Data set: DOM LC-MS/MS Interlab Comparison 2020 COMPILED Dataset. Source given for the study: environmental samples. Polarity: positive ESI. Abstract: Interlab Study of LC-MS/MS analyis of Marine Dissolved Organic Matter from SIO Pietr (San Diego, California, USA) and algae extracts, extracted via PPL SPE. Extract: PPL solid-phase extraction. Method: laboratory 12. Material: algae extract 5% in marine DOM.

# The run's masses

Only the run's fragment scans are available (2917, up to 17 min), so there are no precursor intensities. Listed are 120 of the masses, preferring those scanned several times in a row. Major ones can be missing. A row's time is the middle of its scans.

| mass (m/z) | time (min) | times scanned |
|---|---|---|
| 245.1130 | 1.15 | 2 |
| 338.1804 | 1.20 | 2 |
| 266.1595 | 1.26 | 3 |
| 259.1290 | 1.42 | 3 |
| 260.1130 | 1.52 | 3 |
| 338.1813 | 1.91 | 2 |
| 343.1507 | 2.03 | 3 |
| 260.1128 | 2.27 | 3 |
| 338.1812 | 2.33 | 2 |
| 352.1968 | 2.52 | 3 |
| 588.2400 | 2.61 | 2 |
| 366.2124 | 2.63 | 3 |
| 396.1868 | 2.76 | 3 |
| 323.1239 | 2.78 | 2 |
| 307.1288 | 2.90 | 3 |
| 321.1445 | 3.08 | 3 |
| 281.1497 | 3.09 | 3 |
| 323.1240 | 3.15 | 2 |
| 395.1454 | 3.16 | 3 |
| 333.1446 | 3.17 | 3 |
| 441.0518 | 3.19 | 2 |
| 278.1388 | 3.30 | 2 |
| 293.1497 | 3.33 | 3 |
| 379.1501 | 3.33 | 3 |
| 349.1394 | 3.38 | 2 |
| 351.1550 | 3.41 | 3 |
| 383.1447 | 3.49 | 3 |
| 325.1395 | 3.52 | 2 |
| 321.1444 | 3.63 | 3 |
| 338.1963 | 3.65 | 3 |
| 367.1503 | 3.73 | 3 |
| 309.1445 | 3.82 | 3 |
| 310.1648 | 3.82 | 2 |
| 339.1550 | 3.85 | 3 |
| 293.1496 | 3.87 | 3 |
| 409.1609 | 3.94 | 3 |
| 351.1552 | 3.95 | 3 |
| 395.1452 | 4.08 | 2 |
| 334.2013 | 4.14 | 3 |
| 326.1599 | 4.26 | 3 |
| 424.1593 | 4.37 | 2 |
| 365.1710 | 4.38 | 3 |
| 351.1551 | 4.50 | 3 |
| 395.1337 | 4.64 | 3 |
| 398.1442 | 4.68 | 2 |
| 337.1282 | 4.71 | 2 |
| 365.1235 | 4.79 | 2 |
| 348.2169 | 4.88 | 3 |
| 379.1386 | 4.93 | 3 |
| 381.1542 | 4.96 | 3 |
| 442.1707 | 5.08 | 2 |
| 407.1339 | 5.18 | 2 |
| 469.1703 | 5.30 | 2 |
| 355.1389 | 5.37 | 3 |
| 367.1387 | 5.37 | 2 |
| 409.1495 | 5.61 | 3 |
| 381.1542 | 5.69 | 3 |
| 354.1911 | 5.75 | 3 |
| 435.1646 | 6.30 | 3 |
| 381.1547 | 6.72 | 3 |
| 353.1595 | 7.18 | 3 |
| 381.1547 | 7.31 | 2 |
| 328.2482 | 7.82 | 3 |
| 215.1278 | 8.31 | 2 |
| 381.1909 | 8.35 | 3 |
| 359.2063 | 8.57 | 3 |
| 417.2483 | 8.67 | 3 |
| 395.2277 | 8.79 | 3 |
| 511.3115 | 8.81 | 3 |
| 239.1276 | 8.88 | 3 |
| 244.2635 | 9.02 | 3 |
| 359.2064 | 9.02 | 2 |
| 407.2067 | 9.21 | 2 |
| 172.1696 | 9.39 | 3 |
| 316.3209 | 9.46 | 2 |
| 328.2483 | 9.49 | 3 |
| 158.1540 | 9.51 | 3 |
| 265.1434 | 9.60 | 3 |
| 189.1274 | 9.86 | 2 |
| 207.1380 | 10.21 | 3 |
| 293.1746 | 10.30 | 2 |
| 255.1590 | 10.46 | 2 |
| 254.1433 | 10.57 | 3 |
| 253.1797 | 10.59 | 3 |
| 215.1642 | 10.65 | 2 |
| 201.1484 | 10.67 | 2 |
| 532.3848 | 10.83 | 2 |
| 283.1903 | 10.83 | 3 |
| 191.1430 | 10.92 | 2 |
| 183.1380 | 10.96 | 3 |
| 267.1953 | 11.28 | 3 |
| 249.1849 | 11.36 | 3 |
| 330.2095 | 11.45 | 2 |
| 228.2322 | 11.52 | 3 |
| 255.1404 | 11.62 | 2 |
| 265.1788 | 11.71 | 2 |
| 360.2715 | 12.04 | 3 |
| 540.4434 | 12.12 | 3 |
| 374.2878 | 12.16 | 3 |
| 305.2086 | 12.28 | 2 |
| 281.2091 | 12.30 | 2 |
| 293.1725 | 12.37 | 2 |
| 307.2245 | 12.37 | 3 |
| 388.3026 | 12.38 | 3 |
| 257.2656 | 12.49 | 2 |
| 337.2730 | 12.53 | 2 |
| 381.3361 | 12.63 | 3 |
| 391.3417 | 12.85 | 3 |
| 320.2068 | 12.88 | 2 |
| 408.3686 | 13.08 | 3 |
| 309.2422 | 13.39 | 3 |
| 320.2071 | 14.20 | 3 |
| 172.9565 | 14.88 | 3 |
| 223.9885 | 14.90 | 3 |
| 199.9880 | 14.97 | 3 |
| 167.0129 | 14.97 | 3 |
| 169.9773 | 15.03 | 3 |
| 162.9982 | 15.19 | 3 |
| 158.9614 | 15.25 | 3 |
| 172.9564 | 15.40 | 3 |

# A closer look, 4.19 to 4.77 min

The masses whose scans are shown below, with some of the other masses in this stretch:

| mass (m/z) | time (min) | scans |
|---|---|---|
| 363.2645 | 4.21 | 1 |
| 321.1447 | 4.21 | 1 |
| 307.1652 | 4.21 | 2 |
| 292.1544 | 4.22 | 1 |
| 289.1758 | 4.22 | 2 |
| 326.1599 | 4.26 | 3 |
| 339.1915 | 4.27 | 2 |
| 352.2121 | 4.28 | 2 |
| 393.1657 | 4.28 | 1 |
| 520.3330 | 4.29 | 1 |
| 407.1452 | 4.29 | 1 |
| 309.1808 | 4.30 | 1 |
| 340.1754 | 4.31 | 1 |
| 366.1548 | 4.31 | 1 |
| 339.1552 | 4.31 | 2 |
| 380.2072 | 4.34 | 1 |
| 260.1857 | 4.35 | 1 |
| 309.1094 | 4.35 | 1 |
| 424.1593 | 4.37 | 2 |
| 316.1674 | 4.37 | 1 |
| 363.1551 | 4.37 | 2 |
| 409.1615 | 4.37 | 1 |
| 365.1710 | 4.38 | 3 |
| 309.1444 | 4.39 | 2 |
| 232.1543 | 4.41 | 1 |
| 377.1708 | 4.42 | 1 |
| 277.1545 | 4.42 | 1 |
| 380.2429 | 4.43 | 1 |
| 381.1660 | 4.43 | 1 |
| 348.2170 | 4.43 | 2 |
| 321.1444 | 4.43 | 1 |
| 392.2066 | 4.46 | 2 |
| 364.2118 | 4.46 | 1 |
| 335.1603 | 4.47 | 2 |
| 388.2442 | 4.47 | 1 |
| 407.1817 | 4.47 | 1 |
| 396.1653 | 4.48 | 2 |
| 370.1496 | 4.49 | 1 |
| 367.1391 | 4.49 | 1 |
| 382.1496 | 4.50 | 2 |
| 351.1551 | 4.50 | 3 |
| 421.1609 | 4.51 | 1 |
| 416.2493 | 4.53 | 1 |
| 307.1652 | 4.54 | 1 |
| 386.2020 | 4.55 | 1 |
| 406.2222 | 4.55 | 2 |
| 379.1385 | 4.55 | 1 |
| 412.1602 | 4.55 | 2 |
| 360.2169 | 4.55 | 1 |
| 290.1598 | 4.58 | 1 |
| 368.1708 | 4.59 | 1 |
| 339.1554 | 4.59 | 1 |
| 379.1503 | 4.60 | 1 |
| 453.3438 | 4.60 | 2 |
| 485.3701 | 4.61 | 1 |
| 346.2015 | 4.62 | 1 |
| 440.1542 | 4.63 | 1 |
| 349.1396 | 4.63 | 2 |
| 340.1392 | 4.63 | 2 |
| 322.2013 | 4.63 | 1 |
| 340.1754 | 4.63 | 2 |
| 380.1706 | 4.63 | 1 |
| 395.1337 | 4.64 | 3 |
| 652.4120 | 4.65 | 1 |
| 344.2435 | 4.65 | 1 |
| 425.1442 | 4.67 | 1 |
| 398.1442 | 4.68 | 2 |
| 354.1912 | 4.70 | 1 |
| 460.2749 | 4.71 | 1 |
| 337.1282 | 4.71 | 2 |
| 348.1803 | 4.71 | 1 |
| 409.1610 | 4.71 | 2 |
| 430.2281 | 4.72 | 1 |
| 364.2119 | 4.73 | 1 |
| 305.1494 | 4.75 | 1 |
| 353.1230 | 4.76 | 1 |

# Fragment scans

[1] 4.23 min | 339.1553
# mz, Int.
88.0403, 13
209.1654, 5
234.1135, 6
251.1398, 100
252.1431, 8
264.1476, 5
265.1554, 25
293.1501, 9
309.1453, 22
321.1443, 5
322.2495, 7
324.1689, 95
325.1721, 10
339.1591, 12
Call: The ion is C16H23N2O6+. This scan alone may not settle the call.

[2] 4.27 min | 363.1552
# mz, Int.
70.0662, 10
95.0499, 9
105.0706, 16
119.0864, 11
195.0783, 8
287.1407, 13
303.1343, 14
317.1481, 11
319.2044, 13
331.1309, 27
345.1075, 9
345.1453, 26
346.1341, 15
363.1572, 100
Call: Tentative composition C18H23N2O6+. Estimated probability 0.72.
Peaks:
- 363.1572 C18H23N2O6+ precursor
- 331.1309 C17H19N2O5+ (CH4O lost)
- 287.1407 C16H19N2O3+ (C2H4O3 lost)
- 195.0783 C9H11N2O3+
- 119.0864 C9H11+
- 105.0706 C8H9+
- 95.0499 C6H7O+
- 70.0662 C4H8N+

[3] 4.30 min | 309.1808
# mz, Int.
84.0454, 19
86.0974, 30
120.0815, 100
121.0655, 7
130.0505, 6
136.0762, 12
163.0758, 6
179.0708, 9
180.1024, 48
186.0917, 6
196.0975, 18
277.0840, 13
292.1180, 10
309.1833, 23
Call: Likely formula C16H24N2O4 ([M+H]+, ion C16H25N2O4+). Estimated probability 0.90. Class: Carboxylic acids and derivatives.
Peaks:
- 309.1833 C16H25N2O4+ precursor
- 196.0975 C10H14NO3+
- 180.1024 C10H14NO2+
- 179.0708 C10H11O3+
- 163.0758 C10H11O2+
- 136.0762 C8H10NO+
- 130.0505 C5H8NO3+
- 121.0655 C8H9O+
- 120.0815 C8H10N+
- 86.0974 C5H12N+
- 84.0454 C4H6NO+

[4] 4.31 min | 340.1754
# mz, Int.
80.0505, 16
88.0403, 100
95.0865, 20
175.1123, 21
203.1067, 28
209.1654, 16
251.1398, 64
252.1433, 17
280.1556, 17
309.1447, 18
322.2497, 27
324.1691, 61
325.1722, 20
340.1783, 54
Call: Likely formula C17H25NO6 ([M+H]+, ion C17H26NO6+).

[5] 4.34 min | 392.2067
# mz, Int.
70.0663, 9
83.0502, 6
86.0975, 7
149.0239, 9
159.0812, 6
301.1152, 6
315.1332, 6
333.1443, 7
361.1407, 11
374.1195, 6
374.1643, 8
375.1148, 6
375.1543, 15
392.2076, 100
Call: Tentative composition C21H30NO6+. Estimated probability 0.56.
Peaks:
- 392.2076 C21H30NO6+ precursor
- 159.0812 C11H11O+
- 149.0239 C8H5O3+
- 86.0975 C5H12N+
- 83.0502 C5H7O+
- 70.0663 C4H8N+

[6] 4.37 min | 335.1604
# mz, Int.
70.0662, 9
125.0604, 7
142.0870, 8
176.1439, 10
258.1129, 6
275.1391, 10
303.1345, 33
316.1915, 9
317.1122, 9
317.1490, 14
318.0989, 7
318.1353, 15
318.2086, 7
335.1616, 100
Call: Tentative composition C17H23N2O5+. This scan alone may not settle the call. Estimated probability 0.88.
Peaks:
- 335.1616 C17H23N2O5+ precursor
- 318.1353 C17H20NO5+ (NH3 lost)
- 176.1439 C12H18N+
- 142.0870 C7H12NO2+
- 125.0604 C7H9O2+
- 70.0662 C4H8N+

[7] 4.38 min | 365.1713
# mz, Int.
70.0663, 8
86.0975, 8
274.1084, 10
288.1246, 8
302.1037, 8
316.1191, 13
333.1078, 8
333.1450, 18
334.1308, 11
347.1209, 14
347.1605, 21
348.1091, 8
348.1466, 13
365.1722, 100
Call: Likely formula C18H21NO6 ([M+NH4]+, ion C18H25N2O6+).

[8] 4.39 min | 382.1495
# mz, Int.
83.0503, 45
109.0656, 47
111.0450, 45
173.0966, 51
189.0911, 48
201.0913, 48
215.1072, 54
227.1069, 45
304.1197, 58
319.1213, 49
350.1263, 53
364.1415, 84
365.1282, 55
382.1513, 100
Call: The ion is C18H24NO8+. Estimated probability 1.00.
Peaks:
- 382.1513 C18H24NO8+ precursor
- 364.1415 C18H22NO7+ (H2O lost)
- 350.1263 C17H20NO7+ (CH4O lost)
- 304.1197 C16H18NO5+ (C2H6O3 lost)
- 215.1072 C14H15O2+
- 173.0966 C12H13O+
- 111.0450 C6H7O2+
- 109.0656 C7H9O+
- 83.0503 C5H7O+

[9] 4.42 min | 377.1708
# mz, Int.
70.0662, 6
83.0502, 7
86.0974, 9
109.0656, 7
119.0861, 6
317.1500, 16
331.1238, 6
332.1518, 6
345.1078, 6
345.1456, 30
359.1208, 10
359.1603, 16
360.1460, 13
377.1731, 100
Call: Precursor loses NH3 to 360.1460, CH3NO to 332.1518. Fragments with one fitting formula: 119.0861 C9H11+, 109.0656 C7H9O+, 86.0974 C5H12N+, 83.0502 C5H7O+.

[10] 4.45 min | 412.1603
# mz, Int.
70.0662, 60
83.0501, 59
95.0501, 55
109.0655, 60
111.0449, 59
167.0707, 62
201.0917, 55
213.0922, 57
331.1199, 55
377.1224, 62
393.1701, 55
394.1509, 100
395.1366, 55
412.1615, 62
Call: The ion is C19H26NO9+. Estimated probability 1.00.
Peaks:
- 412.1615 C19H26NO9+ precursor
- 395.1366 C19H23O9+ (NH3 lost)
- 331.1199 C18H19O6+
- 213.0922 C14H13O2+
- 201.0917 C13H13O2+
- 167.0707 C9H11O3+
- 111.0449 C6H7O2+
- 109.0655 C7H9O+
- 95.0501 C6H7O+
- 83.0501 C5H7O+

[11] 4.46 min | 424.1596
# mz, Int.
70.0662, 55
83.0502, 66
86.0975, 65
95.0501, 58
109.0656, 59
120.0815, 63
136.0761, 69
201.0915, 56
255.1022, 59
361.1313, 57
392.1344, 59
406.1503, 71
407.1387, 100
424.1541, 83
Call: Tentative composition C20H26NO9+. Estimated probability 0.69.
Peaks:
- 361.1313 C19H21O7+ (CH5NO2 lost)
- 201.0915 C13H13O2+
- 109.0656 C7H9O+
- 95.0501 C6H7O+
- 83.0502 C5H7O+

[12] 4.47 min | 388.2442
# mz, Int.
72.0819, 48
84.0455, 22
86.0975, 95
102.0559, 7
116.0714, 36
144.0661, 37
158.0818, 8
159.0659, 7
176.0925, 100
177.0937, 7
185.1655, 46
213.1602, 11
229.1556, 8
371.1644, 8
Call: Likely formula C18H33N3O6 ([M+H]+, ion C18H34N3O6+). Estimated probability 0.95. Class: Polypeptides.
Peaks:
- 229.1556 C11H21N2O3+
- 185.1655 C10H21N2O+
- 176.0925 C7H14NO4+
- 159.0659 C7H11O4+
- 158.0818 C7H12NO3+
- 144.0661 C6H10NO3+
- 116.0714 C5H10NO2+
- 102.0559 C4H8NO2+
- 86.0975 C5H12N+
- 84.0455 C4H6NO+
- 72.0819 C4H10N+

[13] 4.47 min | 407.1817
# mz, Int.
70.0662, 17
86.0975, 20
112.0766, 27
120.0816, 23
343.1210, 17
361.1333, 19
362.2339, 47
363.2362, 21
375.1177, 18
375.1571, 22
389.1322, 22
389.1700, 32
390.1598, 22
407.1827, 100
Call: Precursor loses CH4O to 375.1571. Fragments with one fitting formula: 120.0816 C8H10N+, 112.0766 C6H10NO+, 86.0975 C5H12N+.

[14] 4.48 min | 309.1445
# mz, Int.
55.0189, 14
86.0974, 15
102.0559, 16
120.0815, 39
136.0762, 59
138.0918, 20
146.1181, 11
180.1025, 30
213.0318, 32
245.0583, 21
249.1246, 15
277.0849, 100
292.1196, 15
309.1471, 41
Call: Likely formula C15H20N2O5 ([M+H]+, ion C15H21N2O5+). Estimated probability 0.96. Class: Carboxylic acids and derivatives.
Peaks:
- 309.1471 C15H21N2O5+ precursor
- 292.1196 C15H18NO5+ (NH3 lost)
- 249.1246 C13H17N2O3+ (C2H4O2 lost)
- 180.1025 C10H14NO2+
- 146.1181 C7H16NO2+
- 138.0918 C8H12NO+
- 136.0762 C8H10NO+
- 120.0815 C8H10N+
- 102.0559 C4H8NO2+
- 86.0974 C5H12N+
- 55.0189 C3H3O+

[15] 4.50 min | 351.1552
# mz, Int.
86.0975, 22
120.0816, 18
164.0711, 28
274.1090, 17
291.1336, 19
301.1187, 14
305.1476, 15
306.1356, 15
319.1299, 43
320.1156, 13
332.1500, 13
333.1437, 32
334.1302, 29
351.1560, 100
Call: Tentative composition C17H23N2O6+. Estimated probability 0.67.
Peaks:
- 351.1560 C17H23N2O6+ precursor
- 334.1302 C17H20NO6+ (NH3 lost)
- 320.1156 C16H18NO6+ (CH5N lost)
- 306.1356 C16H20NO5+ (CH3NO lost)
- 274.1090 C15H16NO4+ (C2H7NO2 lost)
- 164.0711 C9H10NO2+
- 120.0816 C8H10N+
- 86.0975 C5H12N+

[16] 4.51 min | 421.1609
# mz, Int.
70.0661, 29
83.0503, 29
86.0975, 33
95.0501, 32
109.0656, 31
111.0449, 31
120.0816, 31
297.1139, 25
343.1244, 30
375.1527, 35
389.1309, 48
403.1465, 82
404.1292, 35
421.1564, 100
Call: Fragments with one fitting formula: 120.0816 C8H10N+, 111.0449 C6H7O2+, 109.0656 C7H9O+, 95.0501 C6H7O+, 86.0975 C5H12N+.

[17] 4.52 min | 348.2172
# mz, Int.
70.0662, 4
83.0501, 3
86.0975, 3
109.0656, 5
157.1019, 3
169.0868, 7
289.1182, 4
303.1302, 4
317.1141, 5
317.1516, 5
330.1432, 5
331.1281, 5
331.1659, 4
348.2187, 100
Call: The ion is C20H30NO4+.

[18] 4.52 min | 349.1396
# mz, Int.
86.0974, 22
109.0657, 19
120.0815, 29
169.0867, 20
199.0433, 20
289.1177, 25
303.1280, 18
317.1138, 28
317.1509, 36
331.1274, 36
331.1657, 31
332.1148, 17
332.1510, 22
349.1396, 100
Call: Tentative composition C17H21N2O6+. Estimated probability 0.62.
Peaks:
- 349.1396 C17H21N2O6+ precursor
- 332.1148 C17H18NO6+ (NH3 lost)
- 169.0867 C9H13O3+
- 120.0815 C8H10N+
- 109.0657 C7H9O+
- 86.0974 C5H12N+

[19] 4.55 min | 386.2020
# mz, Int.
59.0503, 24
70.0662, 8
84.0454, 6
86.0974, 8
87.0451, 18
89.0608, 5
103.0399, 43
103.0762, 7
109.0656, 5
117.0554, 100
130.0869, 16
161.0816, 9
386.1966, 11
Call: Likely formula C15H28O10 ([M+NH4]+, ion C15H32NO10+). Estimated probability 0.74.
Structure candidates for C15H28O10 [M+NH4]+, most likely first:
- COC(=O)COCCOCCOCCOCCOCCOCC(=O)O, p=0.20
- none of these, p=0.80
Peaks:
- 161.0816 C7H13O4+
- 117.0554 C5H9O3+
- 109.0656 C7H9O+
- 103.0762 C5H11O2+
- 103.0399 C4H7O3+
- 89.0608 C4H9O2+
- 87.0451 C4H7O2+
- 59.0503 C3H7O+

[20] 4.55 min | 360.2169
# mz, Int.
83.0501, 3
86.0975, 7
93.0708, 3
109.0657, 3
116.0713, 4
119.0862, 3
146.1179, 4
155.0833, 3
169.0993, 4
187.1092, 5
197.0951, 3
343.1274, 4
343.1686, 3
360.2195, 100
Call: Tentative composition C21H30NO4+. Estimated probability 0.81.
Peaks:
- 360.2195 C21H30NO4+ precursor
- 146.1179 C7H16NO2+
- 119.0862 C9H11+
- 116.0713 C5H10NO2+
- 109.0657 C7H9O+
- 93.0708 C7H9+
- 86.0975 C5H12N+
- 83.0501 C5H7O+

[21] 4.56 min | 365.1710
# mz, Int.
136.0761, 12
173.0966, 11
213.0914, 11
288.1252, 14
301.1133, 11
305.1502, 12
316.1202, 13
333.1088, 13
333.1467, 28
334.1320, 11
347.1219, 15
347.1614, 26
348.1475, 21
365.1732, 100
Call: Tentative composition C18H25N2O6+. Estimated probability 0.82.
Peaks:
- 365.1732 C18H25N2O6+ precursor
- 348.1475 C18H22NO6+ (NH3 lost)
- 333.1467 C17H21N2O5+ (CH4O lost)
- 316.1202 C17H18NO5+
- 288.1252 C16H18NO4+ (C2H7NO2 lost)
- 173.0966 C12H13O+
- 136.0761 C8H10NO+

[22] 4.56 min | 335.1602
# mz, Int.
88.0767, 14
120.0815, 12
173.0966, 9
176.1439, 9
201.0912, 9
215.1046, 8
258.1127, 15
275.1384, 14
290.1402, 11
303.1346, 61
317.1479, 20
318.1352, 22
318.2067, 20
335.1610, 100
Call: Tentative composition C17H23N2O5+. Another ion of the same compound would help confirm this. Estimated probability 0.58.
Peaks:
- 335.1610 C17H23N2O5+ precursor
- 318.1352 C17H20NO5+ (NH3 lost)
- 290.1402 C16H20NO4+ (CH3NO lost)
- 215.1046 C9H15N2O4+
- 176.1439 C12H18N+
- 173.0966 C12H13O+
- 120.0815 C8H10N+
- 88.0767 C4H10NO+

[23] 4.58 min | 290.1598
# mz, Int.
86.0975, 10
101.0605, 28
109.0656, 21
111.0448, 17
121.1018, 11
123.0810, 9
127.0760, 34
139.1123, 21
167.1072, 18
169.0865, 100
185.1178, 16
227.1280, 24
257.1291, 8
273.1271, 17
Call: Likely formula C13H20O6 ([M+NH4]+, ion C13H24NO6+). Estimated probability 0.89.
Structure candidates for C13H20O6 [M+NH4]+, most likely first:
- 6,8-dioxotridecanedioic acid, O=C(O)CCCCC(=O)CC(=O)CCCCC(=O)O, p=0.05
- CCC1CC(=O)OC(C)CC(=O)OC(C)CC(=O)O1, p=0.03
- CC(C)(CC(=O)CC(=O)CC(C)(C)C(=O)O)C(=O)O (in silico), p=0.03
- none of these, p=0.89
Peaks:
- 185.1178 C10H17O3+
- 169.0865 C9H13O3+
- 167.1072 C10H15O2+
- 139.1123 C9H15O+
- 127.0760 C7H11O2+
- 111.0448 C6H7O2+
- 109.0656 C7H9O+
- 101.0605 C5H9O2+

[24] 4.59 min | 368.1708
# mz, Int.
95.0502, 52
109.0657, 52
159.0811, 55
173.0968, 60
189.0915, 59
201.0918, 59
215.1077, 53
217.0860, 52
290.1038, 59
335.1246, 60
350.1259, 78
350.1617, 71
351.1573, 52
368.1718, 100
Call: Tentative composition C18H26NO7+. Another ion of the same compound would help confirm this. Estimated probability 0.74.
Peaks:
- 368.1718 C18H26NO7+ precursor
- 350.1617 C18H24NO6+ (H2O lost)
- 290.1038 C15H16NO5+
- 215.1077 C14H15O2+
- 201.0918 C13H13O2+
- 189.0915 C12H13O2+
- 173.0968 C12H13O+
- 159.0811 C11H11O+
- 109.0657 C7H9O+
- 95.0502 C6H7O+

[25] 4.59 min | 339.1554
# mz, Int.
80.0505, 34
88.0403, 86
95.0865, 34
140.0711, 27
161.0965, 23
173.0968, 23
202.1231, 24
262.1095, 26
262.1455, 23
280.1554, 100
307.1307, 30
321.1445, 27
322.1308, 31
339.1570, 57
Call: Tentative composition C16H23N2O6+. Estimated probability 0.75.
Peaks:
- 339.1570 C16H23N2O6+ precursor
- 322.1308 C16H20NO6+ (NH3 lost)
- 307.1307 C15H19N2O5+ (CH4O lost)
- 280.1554 C15H22NO4+ (CHNO2 lost)
- 262.1455 C15H20NO3+ (CH3NO3 lost)
- 262.1095 C14H16NO4+ (C2H7NO2 lost)
- 202.1231 C13H16NO+
- 173.0968 C12H13O+
- 161.0965 C11H13O+
- 140.0711 C7H10NO2+
- 95.0865 C7H11+
- 88.0403 C3H6NO2+
- 80.0505 C5H6N+

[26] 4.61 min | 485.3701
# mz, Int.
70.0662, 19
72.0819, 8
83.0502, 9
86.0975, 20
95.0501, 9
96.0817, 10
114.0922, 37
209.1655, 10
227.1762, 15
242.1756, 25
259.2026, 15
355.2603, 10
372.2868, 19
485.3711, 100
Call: Likely formula C25H48N4O5 ([M+H]+, ion C25H49N4O5+). Estimated probability 0.94.
Structure candidates for C25H48N4O5 [M+H]+, most likely first:
- COC(=O)CCCCCNC(=O)CCCCCNC(=O)CCCCCNC(=O)CCCCCN (in silico), p=0.13
- none of these, p=0.87
Peaks:
- 485.3711 C25H49N4O5+ precursor
- 259.2026 C13H27N2O3+
- 227.1762 C12H23N2O2+
- 209.1655 C12H21N2O+
- 114.0922 C6H12NO+
- 96.0817 C6H10N+
- 95.0501 C6H7O+
- 86.0975 C5H12N+
- 83.0502 C5H7O+
- 72.0819 C4H10N+
- 70.0662 C4H8N+

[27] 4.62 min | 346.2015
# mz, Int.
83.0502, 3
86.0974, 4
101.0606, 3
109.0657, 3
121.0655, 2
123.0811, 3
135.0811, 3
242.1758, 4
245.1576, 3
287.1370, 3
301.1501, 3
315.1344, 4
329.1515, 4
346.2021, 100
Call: Tentative composition C20H28NO4+. Estimated probability 0.64.
Peaks:
- 346.2021 C20H28NO4+ precursor
- 242.1758 C13H24NO3+
- 121.0655 C8H9O+
- 109.0657 C7H9O+
- 101.0606 C5H9O2+
- 86.0974 C5H12N+
- 83.0502 C5H7O+

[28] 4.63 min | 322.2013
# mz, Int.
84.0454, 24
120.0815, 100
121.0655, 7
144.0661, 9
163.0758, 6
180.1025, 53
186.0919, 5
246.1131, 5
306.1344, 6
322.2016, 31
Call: Likely formula C18H27NO4 ([M+H]+, ion C18H28NO4+). Estimated probability 0.87. Class: Carboxylic acids and derivatives.
Peaks:
- 322.2016 C18H28NO4+ precursor
- 180.1025 C10H14NO2+
- 163.0758 C10H11O2+
- 144.0661 C6H10NO3+
- 121.0655 C8H9O+
- 120.0815 C8H10N+
- 84.0454 C4H6NO+

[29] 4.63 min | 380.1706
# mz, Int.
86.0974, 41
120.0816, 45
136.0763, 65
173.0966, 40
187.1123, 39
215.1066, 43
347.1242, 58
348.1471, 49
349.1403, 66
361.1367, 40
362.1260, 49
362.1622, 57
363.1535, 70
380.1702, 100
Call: Tentative composition C19H26NO7+. Estimated probability 0.80.
Structure candidates for C19H22O7 [M+NH4]+, most likely first:
- C=C(C)C(=O)OC1C=C(C=O)CCCC2(CO2)C(O)C2OC(=O)C(=C)C12, p=0.13
- C=C(C)C(=O)OC1CC2(C)OC(CC2=O)C(=C)C(O)C2OC(=O)C(=C)C12, p=0.04
- none of these, p=0.83
Peaks:
- 380.1702 C19H26NO7+ precursor
- 362.1622 C19H24NO6+ (H2O lost)
- 348.1471 C18H22NO6+ (CH4O lost)
- 187.1123 C13H15O+
- 173.0966 C12H13O+
- 136.0763 C8H10NO+
- 120.0816 C8H10N+
- 86.0974 C5H12N+

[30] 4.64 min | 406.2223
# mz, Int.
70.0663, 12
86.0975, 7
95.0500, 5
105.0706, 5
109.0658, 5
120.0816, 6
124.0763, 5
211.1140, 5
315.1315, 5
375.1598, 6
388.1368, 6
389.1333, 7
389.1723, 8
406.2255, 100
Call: Tentative composition C22H32NO6+. Estimated probability 0.90.
Peaks:
- 406.2255 C22H32NO6+ precursor
- 211.1140 C15H15O+
- 109.0658 C7H9O+
- 105.0706 C8H9+
- 95.0500 C6H7O+

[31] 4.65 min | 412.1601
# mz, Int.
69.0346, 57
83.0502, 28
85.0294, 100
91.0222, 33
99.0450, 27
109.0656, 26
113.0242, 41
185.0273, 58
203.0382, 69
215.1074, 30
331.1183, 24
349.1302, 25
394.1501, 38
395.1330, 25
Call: Tentative composition C19H26NO9+. Estimated probability 0.56.
Peaks:
- 349.1302 C18H21O7+ (CH5NO2 lost)
- 215.1074 C14H15O2+
- 113.0242 C5H5O3+
- 109.0656 C7H9O+
- 99.0450 C5H7O2+
- 85.0294 C4H5O2+
- 83.0502 C5H7O+
- 69.0346 C4H5O+

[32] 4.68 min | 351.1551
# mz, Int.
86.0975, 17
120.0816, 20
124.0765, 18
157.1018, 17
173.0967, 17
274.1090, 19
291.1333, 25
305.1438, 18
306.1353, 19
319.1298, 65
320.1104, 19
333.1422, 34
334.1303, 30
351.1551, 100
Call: Precursor loses NH3 to 334.1303, CH3NO to 306.1353. Fragments with one fitting formula: 124.0765 C7H10NO+, 120.0816 C8H10N+, 86.0975 C5H12N+.

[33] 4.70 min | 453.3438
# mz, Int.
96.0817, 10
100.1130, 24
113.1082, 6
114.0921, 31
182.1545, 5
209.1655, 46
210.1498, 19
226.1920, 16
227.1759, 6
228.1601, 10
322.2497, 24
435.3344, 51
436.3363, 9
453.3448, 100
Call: The ion is C24H45N4O4+. Estimated probability 0.99. Class: Lactams.
Peaks:
- 453.3448 C24H45N4O4+ precursor
- 226.1920 C12H24N3O+
- 210.1498 C12H20NO2+
- 209.1655 C12H21N2O+
- 182.1545 C11H20NO+
- 114.0921 C6H12NO+
- 113.1082 C6H13N2+
- 100.1130 C6H14N+
- 96.0817 C6H10N+

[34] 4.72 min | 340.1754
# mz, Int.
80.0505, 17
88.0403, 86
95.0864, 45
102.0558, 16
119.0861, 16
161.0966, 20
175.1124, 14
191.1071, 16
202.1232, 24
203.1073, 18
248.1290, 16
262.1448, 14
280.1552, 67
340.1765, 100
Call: Likely formula C17H25NO6 ([M+H]+, ion C17H26NO6+). Estimated probability 0.80. Class: Carboxylic acids and derivatives.
Peaks:
- 340.1765 C17H26NO6+ precursor
- 262.1448 C15H20NO3+ (C2H6O3 lost)
- 248.1290 C14H18NO3+ (C3H8O3 lost)
- 203.1073 C13H15O2+
- 202.1232 C13H16NO+
- 191.1071 C12H15O2+
- 175.1124 C12H15O+
- 161.0966 C11H13O+
- 119.0861 C9H11+
- 102.0558 C4H8NO2+
- 95.0864 C7H11+
- 88.0403 C3H6NO2+
- 80.0505 C5H6N+

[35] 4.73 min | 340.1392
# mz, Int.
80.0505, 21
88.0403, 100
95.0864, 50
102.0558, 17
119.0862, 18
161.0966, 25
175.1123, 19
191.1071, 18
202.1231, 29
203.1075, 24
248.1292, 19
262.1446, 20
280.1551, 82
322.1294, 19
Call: The ion is C16H22NO7+. Estimated probability 0.99.
Peaks:
- 248.1292 C14H18NO3+ (C2H4O4 lost)
- 203.1075 C13H15O2+
- 202.1231 C13H16NO+
- 191.1071 C12H15O2+
- 175.1123 C12H15O+
- 161.0966 C11H13O+
- 119.0862 C9H11+
- 102.0558 C4H8NO2+
- 95.0864 C7H11+
- 88.0403 C3H6NO2+
- 80.0505 C5H6N+

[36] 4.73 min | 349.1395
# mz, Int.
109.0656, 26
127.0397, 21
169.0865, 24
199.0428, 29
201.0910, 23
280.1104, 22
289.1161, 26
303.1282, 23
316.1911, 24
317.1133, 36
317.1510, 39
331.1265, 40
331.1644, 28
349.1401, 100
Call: Tentative composition C17H21N2O6+. The call may need more than this one scan.

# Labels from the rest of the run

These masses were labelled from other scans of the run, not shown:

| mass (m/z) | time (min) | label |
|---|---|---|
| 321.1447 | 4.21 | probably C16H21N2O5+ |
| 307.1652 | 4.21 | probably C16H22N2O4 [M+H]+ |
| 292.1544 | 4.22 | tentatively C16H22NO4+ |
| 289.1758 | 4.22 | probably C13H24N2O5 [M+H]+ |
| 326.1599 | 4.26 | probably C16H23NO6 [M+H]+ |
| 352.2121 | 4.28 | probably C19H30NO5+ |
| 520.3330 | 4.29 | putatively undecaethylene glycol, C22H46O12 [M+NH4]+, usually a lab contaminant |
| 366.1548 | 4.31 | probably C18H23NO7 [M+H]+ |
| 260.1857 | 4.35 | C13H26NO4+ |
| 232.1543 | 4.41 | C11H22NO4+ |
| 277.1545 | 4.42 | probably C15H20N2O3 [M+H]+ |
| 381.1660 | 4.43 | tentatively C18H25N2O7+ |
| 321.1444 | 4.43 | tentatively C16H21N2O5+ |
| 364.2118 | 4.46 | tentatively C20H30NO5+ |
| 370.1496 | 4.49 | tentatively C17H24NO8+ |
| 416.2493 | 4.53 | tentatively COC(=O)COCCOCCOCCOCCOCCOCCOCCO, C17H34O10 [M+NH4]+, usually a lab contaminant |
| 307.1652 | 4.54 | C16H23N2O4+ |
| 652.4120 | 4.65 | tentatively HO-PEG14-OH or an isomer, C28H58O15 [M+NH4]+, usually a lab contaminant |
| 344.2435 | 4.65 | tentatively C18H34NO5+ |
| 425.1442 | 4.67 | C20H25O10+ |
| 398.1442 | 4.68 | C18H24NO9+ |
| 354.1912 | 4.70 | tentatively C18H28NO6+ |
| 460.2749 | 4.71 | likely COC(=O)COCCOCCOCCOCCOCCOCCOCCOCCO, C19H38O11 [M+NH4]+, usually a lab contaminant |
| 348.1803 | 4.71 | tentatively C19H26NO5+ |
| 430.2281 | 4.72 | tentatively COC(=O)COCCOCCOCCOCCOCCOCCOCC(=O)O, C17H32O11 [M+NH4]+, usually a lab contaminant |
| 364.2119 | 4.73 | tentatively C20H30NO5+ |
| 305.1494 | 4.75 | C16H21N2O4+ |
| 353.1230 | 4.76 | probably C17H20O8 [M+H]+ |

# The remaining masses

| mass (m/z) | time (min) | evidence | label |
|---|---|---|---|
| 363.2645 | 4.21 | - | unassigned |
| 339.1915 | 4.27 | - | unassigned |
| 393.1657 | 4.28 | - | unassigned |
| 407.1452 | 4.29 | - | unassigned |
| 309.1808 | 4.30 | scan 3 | probably C16H24N2O4 [M+H]+ |
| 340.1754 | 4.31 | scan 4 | probably C17H25NO6 [M+H]+ |
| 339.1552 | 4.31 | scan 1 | probably C16H23N2O6+ |
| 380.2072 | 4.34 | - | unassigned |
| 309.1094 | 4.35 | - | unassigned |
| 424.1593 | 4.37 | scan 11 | tentatively C20H26NO9+ |
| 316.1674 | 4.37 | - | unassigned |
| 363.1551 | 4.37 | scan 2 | tentatively C18H23N2O6+ |
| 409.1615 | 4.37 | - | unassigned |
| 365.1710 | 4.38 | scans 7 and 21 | probably C18H21NO6 [M+NH4]+ |
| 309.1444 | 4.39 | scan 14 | probably C15H20N2O5 [M+H]+ |
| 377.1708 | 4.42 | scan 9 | unassigned |
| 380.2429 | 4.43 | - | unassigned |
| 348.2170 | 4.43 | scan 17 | probably C20H30NO4+ |
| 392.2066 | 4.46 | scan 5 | tentatively C21H30NO6+ |
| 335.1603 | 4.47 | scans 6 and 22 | tentatively C17H23N2O5+ |
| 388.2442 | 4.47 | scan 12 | probably C18H33N3O6 [M+H]+ |
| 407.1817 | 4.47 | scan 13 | unassigned |
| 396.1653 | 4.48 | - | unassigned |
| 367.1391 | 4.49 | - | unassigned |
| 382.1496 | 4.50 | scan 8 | C18H24NO8+ |
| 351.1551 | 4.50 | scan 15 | tentatively C17H23N2O6+ |
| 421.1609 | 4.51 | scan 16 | unassigned |
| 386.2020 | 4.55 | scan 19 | probably C15H28O10 [M+NH4]+ |
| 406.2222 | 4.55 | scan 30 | tentatively C22H32NO6+ |
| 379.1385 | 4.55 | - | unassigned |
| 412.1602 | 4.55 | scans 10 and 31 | C19H26NO9+ |
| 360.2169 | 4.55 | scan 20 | tentatively C21H30NO4+ |
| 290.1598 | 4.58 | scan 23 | probably C13H20O6 [M+NH4]+ |
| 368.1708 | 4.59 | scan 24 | tentatively C18H26NO7+ |
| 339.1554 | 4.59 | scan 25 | tentatively C16H23N2O6+ |
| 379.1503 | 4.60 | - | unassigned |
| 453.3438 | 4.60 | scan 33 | C24H45N4O4+ |
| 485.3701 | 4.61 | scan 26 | probably C25H48N4O5 [M+H]+ |
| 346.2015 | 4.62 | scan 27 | tentatively C20H28NO4+ |
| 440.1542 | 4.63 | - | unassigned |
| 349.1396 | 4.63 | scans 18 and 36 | tentatively C17H21N2O6+ |
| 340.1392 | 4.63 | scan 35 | C16H22NO7+ |
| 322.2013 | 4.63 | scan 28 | probably C18H27NO4 [M+H]+ |
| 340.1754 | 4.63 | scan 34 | probably C17H25NO6 [M+H]+ |
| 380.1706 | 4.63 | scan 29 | tentatively C19H26NO7+ |
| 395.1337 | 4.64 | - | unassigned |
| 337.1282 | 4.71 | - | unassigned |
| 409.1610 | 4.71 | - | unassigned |